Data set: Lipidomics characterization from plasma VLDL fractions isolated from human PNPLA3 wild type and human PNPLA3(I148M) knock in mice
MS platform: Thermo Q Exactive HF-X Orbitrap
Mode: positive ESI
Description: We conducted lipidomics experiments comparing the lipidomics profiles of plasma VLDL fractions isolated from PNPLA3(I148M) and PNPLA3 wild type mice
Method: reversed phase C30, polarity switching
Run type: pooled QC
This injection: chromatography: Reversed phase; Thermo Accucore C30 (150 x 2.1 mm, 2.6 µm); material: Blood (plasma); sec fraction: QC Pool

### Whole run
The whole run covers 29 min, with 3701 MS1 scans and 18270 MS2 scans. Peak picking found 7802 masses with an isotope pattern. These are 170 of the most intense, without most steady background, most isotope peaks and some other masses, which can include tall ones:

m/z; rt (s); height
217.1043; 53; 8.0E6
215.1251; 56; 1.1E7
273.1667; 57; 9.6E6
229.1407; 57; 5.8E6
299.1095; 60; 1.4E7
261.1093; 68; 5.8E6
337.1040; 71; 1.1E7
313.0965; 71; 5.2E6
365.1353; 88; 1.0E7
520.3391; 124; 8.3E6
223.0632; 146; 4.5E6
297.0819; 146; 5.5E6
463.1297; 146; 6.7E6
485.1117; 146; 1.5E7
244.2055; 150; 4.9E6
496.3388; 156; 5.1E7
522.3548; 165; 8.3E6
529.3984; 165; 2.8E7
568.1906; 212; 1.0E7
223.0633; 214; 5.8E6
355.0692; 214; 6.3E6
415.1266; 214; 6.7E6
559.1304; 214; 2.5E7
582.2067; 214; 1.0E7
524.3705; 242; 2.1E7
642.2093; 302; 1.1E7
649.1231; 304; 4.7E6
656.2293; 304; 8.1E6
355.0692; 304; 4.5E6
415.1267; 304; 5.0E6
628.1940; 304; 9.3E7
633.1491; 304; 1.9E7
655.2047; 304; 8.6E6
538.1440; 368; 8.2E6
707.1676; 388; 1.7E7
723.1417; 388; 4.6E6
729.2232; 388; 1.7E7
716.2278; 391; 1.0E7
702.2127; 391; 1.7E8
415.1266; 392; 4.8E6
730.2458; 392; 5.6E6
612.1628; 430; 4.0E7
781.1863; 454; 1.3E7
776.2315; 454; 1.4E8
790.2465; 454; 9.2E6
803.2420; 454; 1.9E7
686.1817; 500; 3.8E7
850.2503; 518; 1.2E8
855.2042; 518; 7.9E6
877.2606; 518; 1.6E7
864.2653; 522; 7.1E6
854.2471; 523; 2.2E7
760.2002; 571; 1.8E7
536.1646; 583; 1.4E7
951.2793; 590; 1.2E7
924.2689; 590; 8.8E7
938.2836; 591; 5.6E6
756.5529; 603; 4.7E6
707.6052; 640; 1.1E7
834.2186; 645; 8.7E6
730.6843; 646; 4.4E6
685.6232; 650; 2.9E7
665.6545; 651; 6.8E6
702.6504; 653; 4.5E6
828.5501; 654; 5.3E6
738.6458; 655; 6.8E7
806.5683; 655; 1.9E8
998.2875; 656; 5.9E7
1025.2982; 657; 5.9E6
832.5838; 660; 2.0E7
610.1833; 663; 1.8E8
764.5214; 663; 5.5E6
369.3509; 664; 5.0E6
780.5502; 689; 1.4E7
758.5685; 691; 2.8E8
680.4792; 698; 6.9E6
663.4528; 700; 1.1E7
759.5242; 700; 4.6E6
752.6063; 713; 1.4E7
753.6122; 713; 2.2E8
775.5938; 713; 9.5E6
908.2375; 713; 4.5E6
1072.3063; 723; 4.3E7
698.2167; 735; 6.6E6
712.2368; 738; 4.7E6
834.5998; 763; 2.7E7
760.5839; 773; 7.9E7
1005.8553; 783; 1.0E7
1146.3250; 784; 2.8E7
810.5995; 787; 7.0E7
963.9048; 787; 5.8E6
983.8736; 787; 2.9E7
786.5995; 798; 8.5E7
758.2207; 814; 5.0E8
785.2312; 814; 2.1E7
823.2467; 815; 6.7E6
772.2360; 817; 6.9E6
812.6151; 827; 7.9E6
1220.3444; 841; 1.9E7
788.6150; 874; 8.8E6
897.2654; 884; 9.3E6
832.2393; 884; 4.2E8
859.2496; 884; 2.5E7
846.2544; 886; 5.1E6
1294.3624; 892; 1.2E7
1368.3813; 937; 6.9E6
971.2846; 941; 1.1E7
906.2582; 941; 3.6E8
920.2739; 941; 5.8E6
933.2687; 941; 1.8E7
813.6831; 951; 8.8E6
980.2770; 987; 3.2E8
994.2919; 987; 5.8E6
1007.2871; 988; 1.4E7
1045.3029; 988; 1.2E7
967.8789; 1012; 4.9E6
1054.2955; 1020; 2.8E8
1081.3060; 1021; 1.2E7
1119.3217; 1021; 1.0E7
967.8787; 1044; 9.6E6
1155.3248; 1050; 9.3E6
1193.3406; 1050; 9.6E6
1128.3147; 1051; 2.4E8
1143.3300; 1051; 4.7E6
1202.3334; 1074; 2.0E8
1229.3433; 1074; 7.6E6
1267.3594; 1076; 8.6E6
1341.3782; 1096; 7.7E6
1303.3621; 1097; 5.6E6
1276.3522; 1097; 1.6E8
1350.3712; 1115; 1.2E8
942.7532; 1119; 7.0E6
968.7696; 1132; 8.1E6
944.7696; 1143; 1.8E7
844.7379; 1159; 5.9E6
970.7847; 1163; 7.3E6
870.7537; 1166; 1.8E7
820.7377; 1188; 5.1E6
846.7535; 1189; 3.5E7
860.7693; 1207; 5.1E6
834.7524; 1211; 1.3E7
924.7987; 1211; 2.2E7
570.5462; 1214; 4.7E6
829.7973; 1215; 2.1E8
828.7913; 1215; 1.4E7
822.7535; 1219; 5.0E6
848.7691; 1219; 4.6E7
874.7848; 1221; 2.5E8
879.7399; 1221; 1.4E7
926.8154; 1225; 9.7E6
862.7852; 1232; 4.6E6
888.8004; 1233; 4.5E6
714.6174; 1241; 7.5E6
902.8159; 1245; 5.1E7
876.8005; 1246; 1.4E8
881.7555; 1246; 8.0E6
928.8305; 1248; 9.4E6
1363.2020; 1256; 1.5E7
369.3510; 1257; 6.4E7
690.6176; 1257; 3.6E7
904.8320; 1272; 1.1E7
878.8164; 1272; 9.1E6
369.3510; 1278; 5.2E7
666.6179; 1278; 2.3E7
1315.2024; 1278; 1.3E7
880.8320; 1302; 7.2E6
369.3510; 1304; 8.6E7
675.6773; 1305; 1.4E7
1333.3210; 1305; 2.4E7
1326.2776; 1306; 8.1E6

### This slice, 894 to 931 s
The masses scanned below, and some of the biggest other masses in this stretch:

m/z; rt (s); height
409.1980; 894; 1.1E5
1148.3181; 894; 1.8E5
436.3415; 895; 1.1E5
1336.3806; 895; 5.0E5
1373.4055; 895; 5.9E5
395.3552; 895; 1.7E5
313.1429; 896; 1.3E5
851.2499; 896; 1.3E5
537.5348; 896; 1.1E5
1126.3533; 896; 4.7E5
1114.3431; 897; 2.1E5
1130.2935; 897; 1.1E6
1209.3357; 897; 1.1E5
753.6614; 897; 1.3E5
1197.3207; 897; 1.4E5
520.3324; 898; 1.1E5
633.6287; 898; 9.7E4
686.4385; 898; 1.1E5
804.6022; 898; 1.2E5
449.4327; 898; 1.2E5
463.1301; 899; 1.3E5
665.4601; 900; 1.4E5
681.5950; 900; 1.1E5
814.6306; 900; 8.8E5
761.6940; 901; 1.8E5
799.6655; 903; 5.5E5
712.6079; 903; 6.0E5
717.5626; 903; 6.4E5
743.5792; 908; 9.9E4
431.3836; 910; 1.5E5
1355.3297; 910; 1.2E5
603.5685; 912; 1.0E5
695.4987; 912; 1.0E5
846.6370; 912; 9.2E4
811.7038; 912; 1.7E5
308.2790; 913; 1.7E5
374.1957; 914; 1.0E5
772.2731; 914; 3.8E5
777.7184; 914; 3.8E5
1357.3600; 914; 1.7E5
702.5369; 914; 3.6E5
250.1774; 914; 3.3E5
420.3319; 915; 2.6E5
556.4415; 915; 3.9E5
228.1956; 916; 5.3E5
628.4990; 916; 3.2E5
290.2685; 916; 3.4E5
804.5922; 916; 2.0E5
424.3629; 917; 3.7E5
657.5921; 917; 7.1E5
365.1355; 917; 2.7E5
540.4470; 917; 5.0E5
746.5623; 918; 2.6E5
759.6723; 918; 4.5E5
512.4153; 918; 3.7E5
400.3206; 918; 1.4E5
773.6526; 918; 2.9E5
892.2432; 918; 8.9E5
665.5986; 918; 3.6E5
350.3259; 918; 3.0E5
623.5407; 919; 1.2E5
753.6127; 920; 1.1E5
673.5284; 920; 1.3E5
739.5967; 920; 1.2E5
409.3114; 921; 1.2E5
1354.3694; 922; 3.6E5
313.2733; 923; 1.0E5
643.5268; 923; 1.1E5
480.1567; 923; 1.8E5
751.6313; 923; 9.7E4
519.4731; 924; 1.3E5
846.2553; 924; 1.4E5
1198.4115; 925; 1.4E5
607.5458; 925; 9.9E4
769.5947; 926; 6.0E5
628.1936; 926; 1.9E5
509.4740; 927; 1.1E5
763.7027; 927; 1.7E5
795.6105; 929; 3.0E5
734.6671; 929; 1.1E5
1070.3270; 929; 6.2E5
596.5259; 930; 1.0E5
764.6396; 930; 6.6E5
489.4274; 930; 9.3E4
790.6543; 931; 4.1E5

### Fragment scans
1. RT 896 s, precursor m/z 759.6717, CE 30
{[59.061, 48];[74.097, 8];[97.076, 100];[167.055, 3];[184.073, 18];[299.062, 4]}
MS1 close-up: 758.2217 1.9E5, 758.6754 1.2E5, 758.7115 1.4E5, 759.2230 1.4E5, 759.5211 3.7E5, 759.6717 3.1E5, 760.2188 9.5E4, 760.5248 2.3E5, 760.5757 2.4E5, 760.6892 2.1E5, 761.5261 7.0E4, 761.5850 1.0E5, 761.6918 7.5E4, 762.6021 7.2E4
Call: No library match. Tentative formulas, best first: C46H87N4O4+, score 0.08. Fragments with one fitting formula: 97.076 C5H9N2+, 74.097 C4H12N+, 59.061 C2H7N2+. The spectrum may be mixed.

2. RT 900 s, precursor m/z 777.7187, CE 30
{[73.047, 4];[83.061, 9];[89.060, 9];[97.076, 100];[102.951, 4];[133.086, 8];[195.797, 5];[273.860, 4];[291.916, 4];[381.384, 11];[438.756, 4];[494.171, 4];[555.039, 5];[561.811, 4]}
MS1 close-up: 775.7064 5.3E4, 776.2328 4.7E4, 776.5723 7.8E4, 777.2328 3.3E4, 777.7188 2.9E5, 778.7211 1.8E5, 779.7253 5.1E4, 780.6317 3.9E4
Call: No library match. Formula: undetermined. Fragments with one fitting formula: 133.086 C6H13O3+, 97.076 C5H9N2+, 89.060 C4H9O2+, 83.061 C4H7N2+.

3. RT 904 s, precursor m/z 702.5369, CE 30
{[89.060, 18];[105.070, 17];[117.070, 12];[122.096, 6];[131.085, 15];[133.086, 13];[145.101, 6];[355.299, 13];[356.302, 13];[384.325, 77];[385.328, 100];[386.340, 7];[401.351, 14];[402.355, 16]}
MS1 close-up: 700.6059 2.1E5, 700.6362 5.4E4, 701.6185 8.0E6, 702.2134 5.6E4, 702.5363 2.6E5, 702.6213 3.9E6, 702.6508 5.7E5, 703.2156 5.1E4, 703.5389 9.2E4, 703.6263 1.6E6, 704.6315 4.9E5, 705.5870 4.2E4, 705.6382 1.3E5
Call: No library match. Formula: undetermined. Fragments with one fitting formula: 145.101 C11H13+, 133.086 C6H13O3+, 131.085 C10H11+, 122.096 C8H12N+, 117.070 C9H9+, 105.070 C8H9+, 89.060 C4H9O2+. Often a marker: 89.060 (polyethylene glycol unit); isomers are possible. The spectrum may be mixed.

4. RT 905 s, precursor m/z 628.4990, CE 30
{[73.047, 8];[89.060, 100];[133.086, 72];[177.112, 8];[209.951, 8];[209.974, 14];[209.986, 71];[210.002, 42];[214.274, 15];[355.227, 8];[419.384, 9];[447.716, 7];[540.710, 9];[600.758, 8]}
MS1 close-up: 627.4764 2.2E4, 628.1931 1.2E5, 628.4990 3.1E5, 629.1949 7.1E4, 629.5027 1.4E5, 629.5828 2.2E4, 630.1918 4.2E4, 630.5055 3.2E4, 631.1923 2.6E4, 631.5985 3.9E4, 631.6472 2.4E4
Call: Best ion formula, uncertain: C32H70NO10+. The call may need more than this one scan. (p = 0.78).
Peaks:
89.060 = C4H9O2+
133.086 = C6H13O3+
177.112 = C8H17O4+
Chance of each structure for C32H66O10 [M+NH4]+:
0.15 CCCCCCCCOCC(C)OCC(C)OCC(C)OCC(C)OCC(C)OCC(C)OCCOCCOCCO (in silico)
0.85 none of these

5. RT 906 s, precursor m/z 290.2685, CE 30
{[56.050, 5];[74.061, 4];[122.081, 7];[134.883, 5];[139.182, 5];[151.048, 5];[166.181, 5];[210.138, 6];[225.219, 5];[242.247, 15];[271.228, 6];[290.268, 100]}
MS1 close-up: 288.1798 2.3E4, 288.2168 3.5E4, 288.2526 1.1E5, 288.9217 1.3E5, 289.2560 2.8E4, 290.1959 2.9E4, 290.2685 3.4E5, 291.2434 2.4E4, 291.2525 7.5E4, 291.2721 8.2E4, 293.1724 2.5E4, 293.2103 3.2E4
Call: Best ion formula, uncertain: C16H36NO3+. A better scan would help confirm this.

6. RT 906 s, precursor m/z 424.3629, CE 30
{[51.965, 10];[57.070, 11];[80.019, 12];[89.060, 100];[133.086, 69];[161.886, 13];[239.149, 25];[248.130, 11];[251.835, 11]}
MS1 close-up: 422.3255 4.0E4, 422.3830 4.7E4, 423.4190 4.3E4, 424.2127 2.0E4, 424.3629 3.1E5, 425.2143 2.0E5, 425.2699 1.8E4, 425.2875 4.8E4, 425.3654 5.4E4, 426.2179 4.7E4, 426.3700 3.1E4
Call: Likely Laureth-5, CCCCCCCCCCCCOCCOCCOCCOCCOCCO or a close isomer (C22H46O6, [M+NH4]+). (p = 0.88).
Peaks:
57.070 = C4H9+
239.149 = C10H23O6+
Chance of each structure for C22H46O6 [M+NH4]+:
0.34 Laureth-5, CCCCCCCCCCCCOCCOCCOCCOCCOCCO
0.06 CCCCCCCCCCC(C)OCCOCCOCCOCCOCCO
0.60 none of these

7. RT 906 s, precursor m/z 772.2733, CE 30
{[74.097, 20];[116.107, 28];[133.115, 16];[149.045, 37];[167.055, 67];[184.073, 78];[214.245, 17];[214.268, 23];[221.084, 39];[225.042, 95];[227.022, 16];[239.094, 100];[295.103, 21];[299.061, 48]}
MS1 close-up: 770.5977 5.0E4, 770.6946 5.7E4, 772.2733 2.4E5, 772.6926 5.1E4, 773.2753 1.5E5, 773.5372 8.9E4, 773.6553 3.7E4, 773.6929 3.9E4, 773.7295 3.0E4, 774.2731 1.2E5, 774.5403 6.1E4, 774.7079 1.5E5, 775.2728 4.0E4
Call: Likely siloxane background ion. (p = 0.95)

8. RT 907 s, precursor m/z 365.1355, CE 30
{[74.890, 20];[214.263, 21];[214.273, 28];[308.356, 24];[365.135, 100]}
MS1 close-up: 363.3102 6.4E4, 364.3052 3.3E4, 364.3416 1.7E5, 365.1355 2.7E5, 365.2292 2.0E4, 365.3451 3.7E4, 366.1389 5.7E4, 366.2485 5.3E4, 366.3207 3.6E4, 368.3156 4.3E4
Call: Best ion formula, uncertain: C20H22NaO5+. This ion alone may not settle the call.

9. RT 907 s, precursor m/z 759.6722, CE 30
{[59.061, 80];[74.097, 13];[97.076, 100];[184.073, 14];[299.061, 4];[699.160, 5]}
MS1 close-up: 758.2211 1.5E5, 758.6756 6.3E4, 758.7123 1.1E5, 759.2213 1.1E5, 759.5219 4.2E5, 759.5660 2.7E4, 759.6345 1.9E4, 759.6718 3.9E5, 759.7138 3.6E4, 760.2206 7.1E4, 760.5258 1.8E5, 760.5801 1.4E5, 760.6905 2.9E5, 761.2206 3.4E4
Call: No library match. Formula: undetermined. Fragments with one fitting formula: 97.076 C5H9N2+, 74.097 C4H12N+. The spectrum may be mixed.

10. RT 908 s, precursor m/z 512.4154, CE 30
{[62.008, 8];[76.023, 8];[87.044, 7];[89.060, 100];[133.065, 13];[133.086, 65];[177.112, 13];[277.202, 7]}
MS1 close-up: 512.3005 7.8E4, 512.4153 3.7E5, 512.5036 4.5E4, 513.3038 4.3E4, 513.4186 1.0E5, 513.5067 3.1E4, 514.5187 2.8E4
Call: [M+NH4]+ of C26H54O8; a weak lead is Dodecylheptaglycol, CCCCCCCCCCCCOCCOCCOCCOCCOCCOCCOCCO or something close to it. (p = 0.52). Class: Organooxygen compounds.
Peaks:
87.044 = C4H7O2+
89.060 = C4H9O2+
133.065 = C9H9O+
133.086 = C6H13O3+
177.112 = C8H17O4+
277.202 = C14H29O5+
Chance of each structure for C26H54O8 [M+NH4]+:
0.34 Dodecylheptaglycol, CCCCCCCCCCCCOCCOCCOCCOCCOCCOCCOCCO
0.66 none of these

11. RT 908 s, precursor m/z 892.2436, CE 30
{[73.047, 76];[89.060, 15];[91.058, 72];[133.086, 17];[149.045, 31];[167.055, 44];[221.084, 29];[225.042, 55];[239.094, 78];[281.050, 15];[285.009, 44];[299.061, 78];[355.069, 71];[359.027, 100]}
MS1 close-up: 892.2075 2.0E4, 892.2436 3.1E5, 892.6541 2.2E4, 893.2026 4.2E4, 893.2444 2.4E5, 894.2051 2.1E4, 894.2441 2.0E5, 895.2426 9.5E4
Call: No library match. Formula: undetermined. Fragments with one fitting formula: 149.045 C5H9O5+, 133.086 C6H13O3+, 89.060 C4H9O2+. Often a marker: 133.086 (polyethylene glycol unit); isomers are possible.

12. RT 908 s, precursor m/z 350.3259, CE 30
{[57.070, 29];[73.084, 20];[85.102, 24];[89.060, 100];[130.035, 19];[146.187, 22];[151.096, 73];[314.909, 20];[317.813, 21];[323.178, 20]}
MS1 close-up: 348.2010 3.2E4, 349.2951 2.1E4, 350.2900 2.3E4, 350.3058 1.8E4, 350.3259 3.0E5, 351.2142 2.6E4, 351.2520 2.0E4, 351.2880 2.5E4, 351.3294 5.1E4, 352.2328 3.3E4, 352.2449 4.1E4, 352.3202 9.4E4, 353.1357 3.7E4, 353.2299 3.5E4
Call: [M+NH4]+ of C19H40O4; a weak lead is 2-[2-(2-tridecoxyethoxy)ethoxy]ethanol, CCCCCCCCCCCCCOCCOCCOCCO or something close to it. (p = 0.52).
Peaks:
57.070 = C4H9+
85.102 = C6H13+
151.096 = C6H15O4+
Chance of each structure for C19H40O4 [M+NH4]+:
0.37 2-[2-(2-tridecoxyethoxy)ethoxy]ethanol, CCCCCCCCCCCCCOCCOCCOCCO
0.04 2-[2-(2-tridecan-2-yloxyethoxy)ethoxy]ethanol, CCCCCCCCCCCC(C)OCCOCCOCCO
0.59 none of these

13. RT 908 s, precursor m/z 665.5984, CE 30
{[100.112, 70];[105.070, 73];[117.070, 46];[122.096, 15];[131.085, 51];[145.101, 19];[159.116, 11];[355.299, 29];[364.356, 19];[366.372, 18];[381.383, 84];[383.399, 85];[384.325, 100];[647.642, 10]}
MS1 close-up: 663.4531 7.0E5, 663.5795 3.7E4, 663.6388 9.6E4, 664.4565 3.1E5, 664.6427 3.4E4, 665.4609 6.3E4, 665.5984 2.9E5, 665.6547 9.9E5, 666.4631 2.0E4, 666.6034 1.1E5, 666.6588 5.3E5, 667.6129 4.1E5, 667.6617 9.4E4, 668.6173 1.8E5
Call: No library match. Formula: undetermined. Fragments with one fitting formula: 131.085 C10H11+, 122.096 C8H12N+, 117.070 C9H9+, 105.070 C8H9+, 100.112 C6H14N+. The spectrum may be mixed.

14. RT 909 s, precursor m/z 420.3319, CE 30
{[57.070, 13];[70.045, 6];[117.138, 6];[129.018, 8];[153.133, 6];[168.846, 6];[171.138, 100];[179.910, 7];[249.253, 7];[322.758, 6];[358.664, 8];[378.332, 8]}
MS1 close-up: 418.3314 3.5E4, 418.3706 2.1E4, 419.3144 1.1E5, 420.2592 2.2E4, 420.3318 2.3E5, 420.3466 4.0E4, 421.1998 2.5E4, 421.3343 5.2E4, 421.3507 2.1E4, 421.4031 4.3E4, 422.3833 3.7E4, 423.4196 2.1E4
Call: [M+NH4]+ of C22H42O6; a weak lead is Triethylene glycol bis(2-ethylhexanoate), CCCCC(CC)C(=O)OCCOCCOCCOC(=O)C(CC)CCCC or something close to it. A better scan would help confirm this. (p = 0.69).
Peaks:
57.070 = C4H9+
129.018 = C5H5O4+
171.138 = C10H19O2+
Chance of each structure for C22H42O6 [M+NH4]+:
0.41 Triethylene glycol bis(2-ethylhexanoate), CCCCC(CC)C(=O)OCCOCCOCCOC(=O)C(CC)CCCC
0.03 2-[2-(2-octanoyloxyethoxy)ethoxy]ethyl octanoate, CCCCCCCC(=O)OCCOCCOCCOC(=O)CCCCCCC
0.03 CCCC(CCC)C(=O)OCCOCCOCCOC(=O)C(CCC)CCC (in silico)
0.53 none of these

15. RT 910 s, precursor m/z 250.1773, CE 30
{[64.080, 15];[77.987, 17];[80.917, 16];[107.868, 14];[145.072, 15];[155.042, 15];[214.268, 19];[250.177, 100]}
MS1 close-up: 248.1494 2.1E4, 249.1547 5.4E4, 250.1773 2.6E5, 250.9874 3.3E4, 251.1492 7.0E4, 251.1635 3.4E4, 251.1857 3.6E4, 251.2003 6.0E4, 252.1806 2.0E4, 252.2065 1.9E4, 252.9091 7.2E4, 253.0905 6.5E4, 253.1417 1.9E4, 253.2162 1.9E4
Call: Composition C13H25NNaO2+; not identified further. This ion alone may not settle the call. Some main peaks are unassigned, so the spectrum may be mixed.

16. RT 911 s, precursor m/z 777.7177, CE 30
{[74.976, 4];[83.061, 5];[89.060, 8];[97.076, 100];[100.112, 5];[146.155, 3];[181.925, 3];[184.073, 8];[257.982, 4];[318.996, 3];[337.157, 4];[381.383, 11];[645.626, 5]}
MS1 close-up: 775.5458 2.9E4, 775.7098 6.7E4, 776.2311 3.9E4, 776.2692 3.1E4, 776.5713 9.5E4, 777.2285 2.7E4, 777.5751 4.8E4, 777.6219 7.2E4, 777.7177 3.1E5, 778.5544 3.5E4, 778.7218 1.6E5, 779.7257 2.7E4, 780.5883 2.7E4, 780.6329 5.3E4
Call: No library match. Formula: undetermined. Fragments with one fitting formula: 97.076 C5H9N2+, 89.060 C4H9O2+, 83.061 C4H7N2+.

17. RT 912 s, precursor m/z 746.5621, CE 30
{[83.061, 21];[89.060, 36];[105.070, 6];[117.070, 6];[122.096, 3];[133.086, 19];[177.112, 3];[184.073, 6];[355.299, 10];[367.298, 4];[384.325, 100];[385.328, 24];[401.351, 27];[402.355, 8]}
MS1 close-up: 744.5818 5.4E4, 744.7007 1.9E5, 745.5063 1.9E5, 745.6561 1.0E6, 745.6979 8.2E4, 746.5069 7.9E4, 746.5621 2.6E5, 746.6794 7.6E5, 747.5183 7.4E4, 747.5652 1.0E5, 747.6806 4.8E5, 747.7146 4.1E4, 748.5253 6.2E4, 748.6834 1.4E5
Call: Best ion formula, uncertain: C37H80NO13+. The call may need more than this one scan. The spectrum may be mixed.

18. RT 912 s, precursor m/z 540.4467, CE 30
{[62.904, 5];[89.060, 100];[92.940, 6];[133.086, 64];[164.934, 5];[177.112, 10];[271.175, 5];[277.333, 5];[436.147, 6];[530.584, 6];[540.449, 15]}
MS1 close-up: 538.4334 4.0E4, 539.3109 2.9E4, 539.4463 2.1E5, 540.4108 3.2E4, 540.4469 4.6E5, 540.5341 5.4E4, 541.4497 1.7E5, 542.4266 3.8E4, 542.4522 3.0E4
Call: [M+NH4]+ of C28H58O8; a weak lead is CCCCCCCCCCCCCCOCCOCCOCCOCCOCCOCCOCCO or something close to it. (p = 0.52).
Chance of each structure for C28H58O8 [M+NH4]+:
0.35 CCCCCCCCCCCCCCOCCOCCOCCOCCOCCOCCOCCO
0.65 none of these

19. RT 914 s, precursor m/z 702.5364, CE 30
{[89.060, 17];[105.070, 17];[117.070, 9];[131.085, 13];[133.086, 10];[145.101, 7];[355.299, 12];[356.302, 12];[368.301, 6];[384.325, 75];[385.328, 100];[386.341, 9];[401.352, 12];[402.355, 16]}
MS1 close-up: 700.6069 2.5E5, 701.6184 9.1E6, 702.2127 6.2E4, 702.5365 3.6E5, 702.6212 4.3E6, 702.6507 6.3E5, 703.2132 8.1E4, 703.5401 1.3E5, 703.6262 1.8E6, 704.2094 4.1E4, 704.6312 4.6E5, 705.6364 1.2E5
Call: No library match. Formula: undetermined. Fragments with one fitting formula: 133.086 C6H13O3+, 131.085 C10H11+, 117.070 C9H9+, 105.070 C8H9+, 89.060 C4H9O2+. Often a marker: 89.060 (polyethylene glycol unit); isomers are possible. The spectrum may be mixed.

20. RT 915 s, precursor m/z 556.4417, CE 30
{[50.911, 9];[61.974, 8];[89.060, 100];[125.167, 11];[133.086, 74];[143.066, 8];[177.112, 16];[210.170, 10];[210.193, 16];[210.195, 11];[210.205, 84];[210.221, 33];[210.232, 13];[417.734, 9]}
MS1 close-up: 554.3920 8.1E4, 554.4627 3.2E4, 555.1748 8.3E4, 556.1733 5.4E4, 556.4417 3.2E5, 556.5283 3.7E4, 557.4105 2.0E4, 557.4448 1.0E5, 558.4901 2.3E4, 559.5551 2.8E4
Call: Composition C28H62NO9+; not identified further. (p = 0.97).
Peaks:
89.060 = C4H9O2+
133.086 = C6H13O3+
177.112 = C8H17O4+
210.221 = C14H28N+

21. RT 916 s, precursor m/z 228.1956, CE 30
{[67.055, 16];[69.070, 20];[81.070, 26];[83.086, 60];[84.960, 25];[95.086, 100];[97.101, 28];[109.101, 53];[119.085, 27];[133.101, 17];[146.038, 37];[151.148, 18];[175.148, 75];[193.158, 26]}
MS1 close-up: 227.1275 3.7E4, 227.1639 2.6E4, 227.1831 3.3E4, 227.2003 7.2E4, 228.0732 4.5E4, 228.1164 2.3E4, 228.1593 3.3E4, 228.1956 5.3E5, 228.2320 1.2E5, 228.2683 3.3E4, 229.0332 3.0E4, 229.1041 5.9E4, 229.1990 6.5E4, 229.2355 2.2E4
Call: Composition C13H26NO2+; not identified further. (p = 1.00). Class: Fatty Acyls.
Peaks:
67.055 = C5H7+
69.070 = C5H9+
81.070 = C6H9+
83.086 = C6H11+
95.086 = C7H11+
97.101 = C7H13+
109.101 = C8H13+
119.085 = C9H11+
133.101 = C10H13+
151.148 = C11H19+ (loss of C2H7NO2)
175.148 = C13H19+ (loss of 2 H2O + NH3)
193.158 = C13H21O+ (loss of H2O + NH3)

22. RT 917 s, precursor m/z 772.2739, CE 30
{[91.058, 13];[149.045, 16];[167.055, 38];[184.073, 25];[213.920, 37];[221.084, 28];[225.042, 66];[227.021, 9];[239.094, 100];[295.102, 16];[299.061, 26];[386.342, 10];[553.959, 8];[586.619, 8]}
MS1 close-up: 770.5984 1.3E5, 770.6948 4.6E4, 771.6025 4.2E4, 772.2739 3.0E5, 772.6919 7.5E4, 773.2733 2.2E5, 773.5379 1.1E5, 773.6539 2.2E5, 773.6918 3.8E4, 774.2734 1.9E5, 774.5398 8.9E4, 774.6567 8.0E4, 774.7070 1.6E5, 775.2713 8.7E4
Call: Likely siloxane background ion. (p = 0.95)

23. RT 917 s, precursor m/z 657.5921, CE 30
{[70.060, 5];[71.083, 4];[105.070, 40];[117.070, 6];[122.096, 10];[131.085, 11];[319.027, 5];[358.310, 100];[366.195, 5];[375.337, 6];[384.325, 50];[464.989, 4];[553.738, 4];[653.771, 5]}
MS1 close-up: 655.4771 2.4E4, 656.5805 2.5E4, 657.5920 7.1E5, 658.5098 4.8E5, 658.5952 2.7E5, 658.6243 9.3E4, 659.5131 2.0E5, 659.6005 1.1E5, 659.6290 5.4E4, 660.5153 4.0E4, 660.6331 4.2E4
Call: Best ion formula, uncertain: C42H77N2O3+.

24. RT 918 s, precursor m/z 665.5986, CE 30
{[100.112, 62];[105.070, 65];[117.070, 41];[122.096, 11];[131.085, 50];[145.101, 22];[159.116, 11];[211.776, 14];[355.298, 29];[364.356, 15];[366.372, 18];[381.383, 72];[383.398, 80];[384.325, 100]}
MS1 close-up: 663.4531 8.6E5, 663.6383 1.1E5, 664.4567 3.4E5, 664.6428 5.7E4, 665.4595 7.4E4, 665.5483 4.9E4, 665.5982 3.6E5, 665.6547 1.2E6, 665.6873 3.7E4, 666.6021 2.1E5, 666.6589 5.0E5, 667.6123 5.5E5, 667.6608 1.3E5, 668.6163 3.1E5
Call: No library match. Formula: undetermined. Fragments with one fitting formula: 131.085 C10H11+, 122.096 C8H12N+, 117.070 C9H9+, 105.070 C8H9+, 100.112 C6H14N+. The spectrum may be mixed.

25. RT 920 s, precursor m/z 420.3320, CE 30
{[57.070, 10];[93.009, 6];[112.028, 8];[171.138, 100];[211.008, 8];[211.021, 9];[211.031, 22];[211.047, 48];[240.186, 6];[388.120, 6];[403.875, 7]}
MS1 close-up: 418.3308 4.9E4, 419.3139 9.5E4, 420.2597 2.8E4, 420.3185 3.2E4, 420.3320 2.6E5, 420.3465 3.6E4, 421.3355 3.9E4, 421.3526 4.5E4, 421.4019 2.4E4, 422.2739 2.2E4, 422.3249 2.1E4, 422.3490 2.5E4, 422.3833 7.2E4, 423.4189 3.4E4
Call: Likely Triethylene glycol bis(2-ethylhexanoate), CCCCC(CC)C(=O)OCCOCCOCCOC(=O)C(CC)CCCC or a close isomer (C22H42O6, [M+NH4]+). (p = 0.72).
Peaks:
57.070 = C4H9+
171.138 = C10H19O2+
Chance of each structure for C22H42O6 [M+NH4]+:
0.25 Triethylene glycol bis(2-ethylhexanoate), CCCCC(CC)C(=O)OCCOCCOCCOC(=O)C(CC)CCCC
0.03 2-[2-(2-octanoyloxyethoxy)ethoxy]ethyl octanoate, CCCCCCCC(=O)OCCOCCOCCOC(=O)CCCCCCC
0.03 CCCC(CCC)C(=O)OCCOCCOCCOC(=O)C(CCC)CCC (in silico)
0.69 none of these

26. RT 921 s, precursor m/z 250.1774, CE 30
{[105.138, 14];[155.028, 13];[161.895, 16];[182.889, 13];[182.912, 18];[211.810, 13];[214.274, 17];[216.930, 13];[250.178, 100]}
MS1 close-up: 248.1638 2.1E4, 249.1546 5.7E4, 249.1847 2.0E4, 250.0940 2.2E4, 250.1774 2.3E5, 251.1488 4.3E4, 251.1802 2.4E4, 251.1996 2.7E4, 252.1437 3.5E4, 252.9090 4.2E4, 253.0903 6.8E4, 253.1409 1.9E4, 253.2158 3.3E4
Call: Composition C13H25NNaO2+; not identified further. This ion alone may not settle the call. Some main peaks are unassigned, so the spectrum may be mixed.

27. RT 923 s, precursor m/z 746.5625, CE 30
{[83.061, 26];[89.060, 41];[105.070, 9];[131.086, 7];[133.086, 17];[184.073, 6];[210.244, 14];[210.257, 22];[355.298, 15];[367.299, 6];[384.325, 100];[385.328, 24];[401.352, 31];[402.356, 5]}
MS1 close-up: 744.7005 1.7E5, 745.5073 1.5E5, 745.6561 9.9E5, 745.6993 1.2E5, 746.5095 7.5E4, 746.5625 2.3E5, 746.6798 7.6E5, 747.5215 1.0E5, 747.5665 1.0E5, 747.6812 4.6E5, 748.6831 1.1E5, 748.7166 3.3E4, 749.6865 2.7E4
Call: Best ion formula, uncertain: C37H80NO13+. The call may need more than this one scan. The spectrum may be mixed.

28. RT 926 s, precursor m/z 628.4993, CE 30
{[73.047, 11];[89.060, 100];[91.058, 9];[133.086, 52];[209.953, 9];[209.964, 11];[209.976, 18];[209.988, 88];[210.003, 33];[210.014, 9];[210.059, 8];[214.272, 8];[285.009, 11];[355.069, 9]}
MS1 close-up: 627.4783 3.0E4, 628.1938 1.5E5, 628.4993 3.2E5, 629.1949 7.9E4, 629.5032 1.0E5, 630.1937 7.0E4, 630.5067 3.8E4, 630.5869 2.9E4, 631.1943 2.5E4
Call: [M+NH4]+ of C32H66O10; a weak lead is CCCCCCCCCCCCCCOCCOCCOCCOCCOCCOCCOCCOCCOCCO or something close to it.

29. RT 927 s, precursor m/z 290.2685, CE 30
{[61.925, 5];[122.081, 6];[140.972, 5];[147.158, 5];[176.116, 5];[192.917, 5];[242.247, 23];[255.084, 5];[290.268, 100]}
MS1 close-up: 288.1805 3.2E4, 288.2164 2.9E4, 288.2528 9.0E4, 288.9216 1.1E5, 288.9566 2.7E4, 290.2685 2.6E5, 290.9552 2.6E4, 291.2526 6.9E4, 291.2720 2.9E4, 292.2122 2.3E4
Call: Best ion formula, uncertain: C16H36NO3+.

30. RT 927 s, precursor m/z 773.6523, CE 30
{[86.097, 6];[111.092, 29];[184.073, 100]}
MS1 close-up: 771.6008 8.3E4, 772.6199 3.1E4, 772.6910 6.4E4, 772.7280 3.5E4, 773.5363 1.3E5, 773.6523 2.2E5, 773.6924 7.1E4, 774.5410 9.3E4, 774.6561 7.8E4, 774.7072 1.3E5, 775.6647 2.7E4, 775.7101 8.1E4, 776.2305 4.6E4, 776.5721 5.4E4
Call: sphingomyelin; SM 39:1;O2; C44H89N2O6P; [M+H]+. Only the total of carbons and double bonds is known.
Peaks:
86.097 = C5H12N+
111.092 = C6H11N2+
184.073 = C5H15NO4P+

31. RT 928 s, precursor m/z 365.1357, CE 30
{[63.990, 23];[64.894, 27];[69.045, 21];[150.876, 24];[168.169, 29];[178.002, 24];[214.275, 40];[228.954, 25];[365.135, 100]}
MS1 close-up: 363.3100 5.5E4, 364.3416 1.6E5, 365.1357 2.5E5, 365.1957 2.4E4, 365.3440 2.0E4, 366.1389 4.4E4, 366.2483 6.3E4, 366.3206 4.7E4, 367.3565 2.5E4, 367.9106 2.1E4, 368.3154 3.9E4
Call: Best ion formula, uncertain: C20H22NaO5+. This ion alone may not settle the call. Some main peaks are unassigned, so the spectrum may be mixed.

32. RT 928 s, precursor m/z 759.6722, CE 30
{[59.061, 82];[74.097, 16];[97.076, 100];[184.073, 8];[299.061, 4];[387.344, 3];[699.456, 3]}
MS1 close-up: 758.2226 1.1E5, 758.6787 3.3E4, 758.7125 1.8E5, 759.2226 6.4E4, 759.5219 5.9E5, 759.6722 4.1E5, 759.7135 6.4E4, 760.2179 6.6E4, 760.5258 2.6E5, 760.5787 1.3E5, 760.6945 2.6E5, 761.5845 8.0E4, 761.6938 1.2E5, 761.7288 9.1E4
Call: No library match. Formula: undetermined. Fragments with one fitting formula: 97.076 C5H9N2+, 74.097 C4H12N+. The spectrum may be mixed.

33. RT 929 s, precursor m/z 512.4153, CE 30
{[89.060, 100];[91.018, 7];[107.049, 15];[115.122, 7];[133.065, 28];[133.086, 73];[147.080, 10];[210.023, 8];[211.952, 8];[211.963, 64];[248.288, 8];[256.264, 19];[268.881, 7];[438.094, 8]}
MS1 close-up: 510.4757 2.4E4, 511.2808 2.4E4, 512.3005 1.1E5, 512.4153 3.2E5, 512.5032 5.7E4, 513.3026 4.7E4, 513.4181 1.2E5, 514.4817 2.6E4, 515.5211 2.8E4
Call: [M+NH4]+ of C26H54O8; a weak lead is Dodecylheptaglycol, CCCCCCCCCCCCOCCOCCOCCOCCOCCOCCOCCO or something close to it. A better scan would help confirm this. (p = 0.65).
Peaks:
89.060 = C4H9O2+
107.049 = C7H7O+
133.065 = C9H9O+
133.086 = C6H13O3+
147.080 = C10H11O+
256.264 = C16H34NO+

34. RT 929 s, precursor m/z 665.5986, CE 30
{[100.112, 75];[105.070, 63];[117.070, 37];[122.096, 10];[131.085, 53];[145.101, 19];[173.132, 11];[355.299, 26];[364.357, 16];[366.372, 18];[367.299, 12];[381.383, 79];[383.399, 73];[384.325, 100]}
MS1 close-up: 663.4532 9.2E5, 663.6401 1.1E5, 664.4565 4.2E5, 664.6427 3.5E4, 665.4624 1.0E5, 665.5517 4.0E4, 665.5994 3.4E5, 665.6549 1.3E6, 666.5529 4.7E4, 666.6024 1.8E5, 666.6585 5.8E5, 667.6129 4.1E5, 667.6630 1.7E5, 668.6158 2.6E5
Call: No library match. Formula: undetermined. Fragments with one fitting formula: 145.101 C11H13+, 131.085 C10H11+, 122.096 C8H12N+, 117.070 C9H9+, 105.070 C8H9+, 100.112 C6H14N+. The spectrum may be mixed.

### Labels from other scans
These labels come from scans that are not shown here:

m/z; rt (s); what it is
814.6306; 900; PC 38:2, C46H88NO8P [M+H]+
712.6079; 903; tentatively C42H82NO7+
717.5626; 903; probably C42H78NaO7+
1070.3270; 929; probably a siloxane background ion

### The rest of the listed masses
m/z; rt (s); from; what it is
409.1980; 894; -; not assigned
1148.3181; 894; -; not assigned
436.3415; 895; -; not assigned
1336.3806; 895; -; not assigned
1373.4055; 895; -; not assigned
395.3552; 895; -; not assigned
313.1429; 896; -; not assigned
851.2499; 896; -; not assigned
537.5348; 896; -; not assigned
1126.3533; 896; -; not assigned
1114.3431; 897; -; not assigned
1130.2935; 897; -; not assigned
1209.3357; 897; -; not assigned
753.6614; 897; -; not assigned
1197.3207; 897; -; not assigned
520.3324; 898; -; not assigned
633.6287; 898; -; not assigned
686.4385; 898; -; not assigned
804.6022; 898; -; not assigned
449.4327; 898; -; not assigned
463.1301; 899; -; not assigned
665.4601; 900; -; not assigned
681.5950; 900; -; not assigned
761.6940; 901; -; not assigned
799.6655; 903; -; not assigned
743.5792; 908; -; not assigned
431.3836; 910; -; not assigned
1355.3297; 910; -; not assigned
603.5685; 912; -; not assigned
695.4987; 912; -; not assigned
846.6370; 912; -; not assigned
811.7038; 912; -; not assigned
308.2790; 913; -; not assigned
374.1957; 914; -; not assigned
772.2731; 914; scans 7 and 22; probably a siloxane background ion
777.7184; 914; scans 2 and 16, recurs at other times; not assigned (perhaps background, or a peak's tail)
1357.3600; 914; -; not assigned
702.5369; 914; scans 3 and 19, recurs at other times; not assigned (perhaps background, or a peak's tail)
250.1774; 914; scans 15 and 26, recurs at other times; probably C13H25NNaO2+ (the spectrum may be mixed) (perhaps background, or a peak's tail)
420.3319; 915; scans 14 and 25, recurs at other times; likely Triethylene glycol bis(2-ethylhexanoate) or an isomer, C22H42O6 [M+NH4]+, usually a lab contaminant (perhaps background, or a peak's tail)
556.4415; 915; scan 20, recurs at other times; C28H62NO9+ (perhaps background, or a peak's tail)
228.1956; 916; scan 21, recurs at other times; C13H26NO2+ (perhaps background, or a peak's tail)
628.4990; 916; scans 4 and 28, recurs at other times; tentatively CCCCCCCCCCCCCCOCCOCCOCCOCCOCCOCCOCCOCCOCCO or an isomer, C32H66O10 [M+NH4]+, usually a lab contaminant (perhaps background, or a peak's tail)
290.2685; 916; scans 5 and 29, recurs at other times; tentatively C16H36NO3+ (perhaps background, or a peak's tail)
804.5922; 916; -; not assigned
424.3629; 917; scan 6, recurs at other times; likely Laureth-5 or an isomer, C22H46O6 [M+NH4]+, usually a lab contaminant (perhaps background, or a peak's tail)
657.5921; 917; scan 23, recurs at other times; tentatively C42H77N2O3+ (perhaps background, or a peak's tail)
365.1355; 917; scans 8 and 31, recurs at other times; tentatively C20H22NaO5+ (perhaps background, or a peak's tail)
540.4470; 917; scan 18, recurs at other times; tentatively CCCCCCCCCCCCCCOCCOCCOCCOCCOCCOCCOCCO or an isomer, C28H58O8 [M+NH4]+, usually a lab contaminant (perhaps background, or a peak's tail)
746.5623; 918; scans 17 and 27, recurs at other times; tentatively C37H80NO13+ (the spectrum may be mixed) (perhaps background, or a peak's tail)
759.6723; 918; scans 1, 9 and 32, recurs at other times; not assigned (perhaps background, or a peak's tail)
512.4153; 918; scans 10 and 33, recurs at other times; tentatively Dodecylheptaglycol or an isomer, C26H54O8 [M+NH4]+, usually a lab contaminant (perhaps background, or a peak's tail)
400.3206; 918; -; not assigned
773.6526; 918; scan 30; SM 39:1;O2, C44H89N2O6P [M+H]+
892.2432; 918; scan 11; not assigned
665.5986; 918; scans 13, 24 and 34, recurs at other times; not assigned (perhaps background, or a peak's tail)
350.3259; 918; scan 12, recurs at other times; tentatively 2-[2-(2-tridecoxyethoxy)ethoxy]ethanol or an isomer, C19H40O4 [M+NH4]+, usually a lab contaminant (perhaps background, or a peak's tail)
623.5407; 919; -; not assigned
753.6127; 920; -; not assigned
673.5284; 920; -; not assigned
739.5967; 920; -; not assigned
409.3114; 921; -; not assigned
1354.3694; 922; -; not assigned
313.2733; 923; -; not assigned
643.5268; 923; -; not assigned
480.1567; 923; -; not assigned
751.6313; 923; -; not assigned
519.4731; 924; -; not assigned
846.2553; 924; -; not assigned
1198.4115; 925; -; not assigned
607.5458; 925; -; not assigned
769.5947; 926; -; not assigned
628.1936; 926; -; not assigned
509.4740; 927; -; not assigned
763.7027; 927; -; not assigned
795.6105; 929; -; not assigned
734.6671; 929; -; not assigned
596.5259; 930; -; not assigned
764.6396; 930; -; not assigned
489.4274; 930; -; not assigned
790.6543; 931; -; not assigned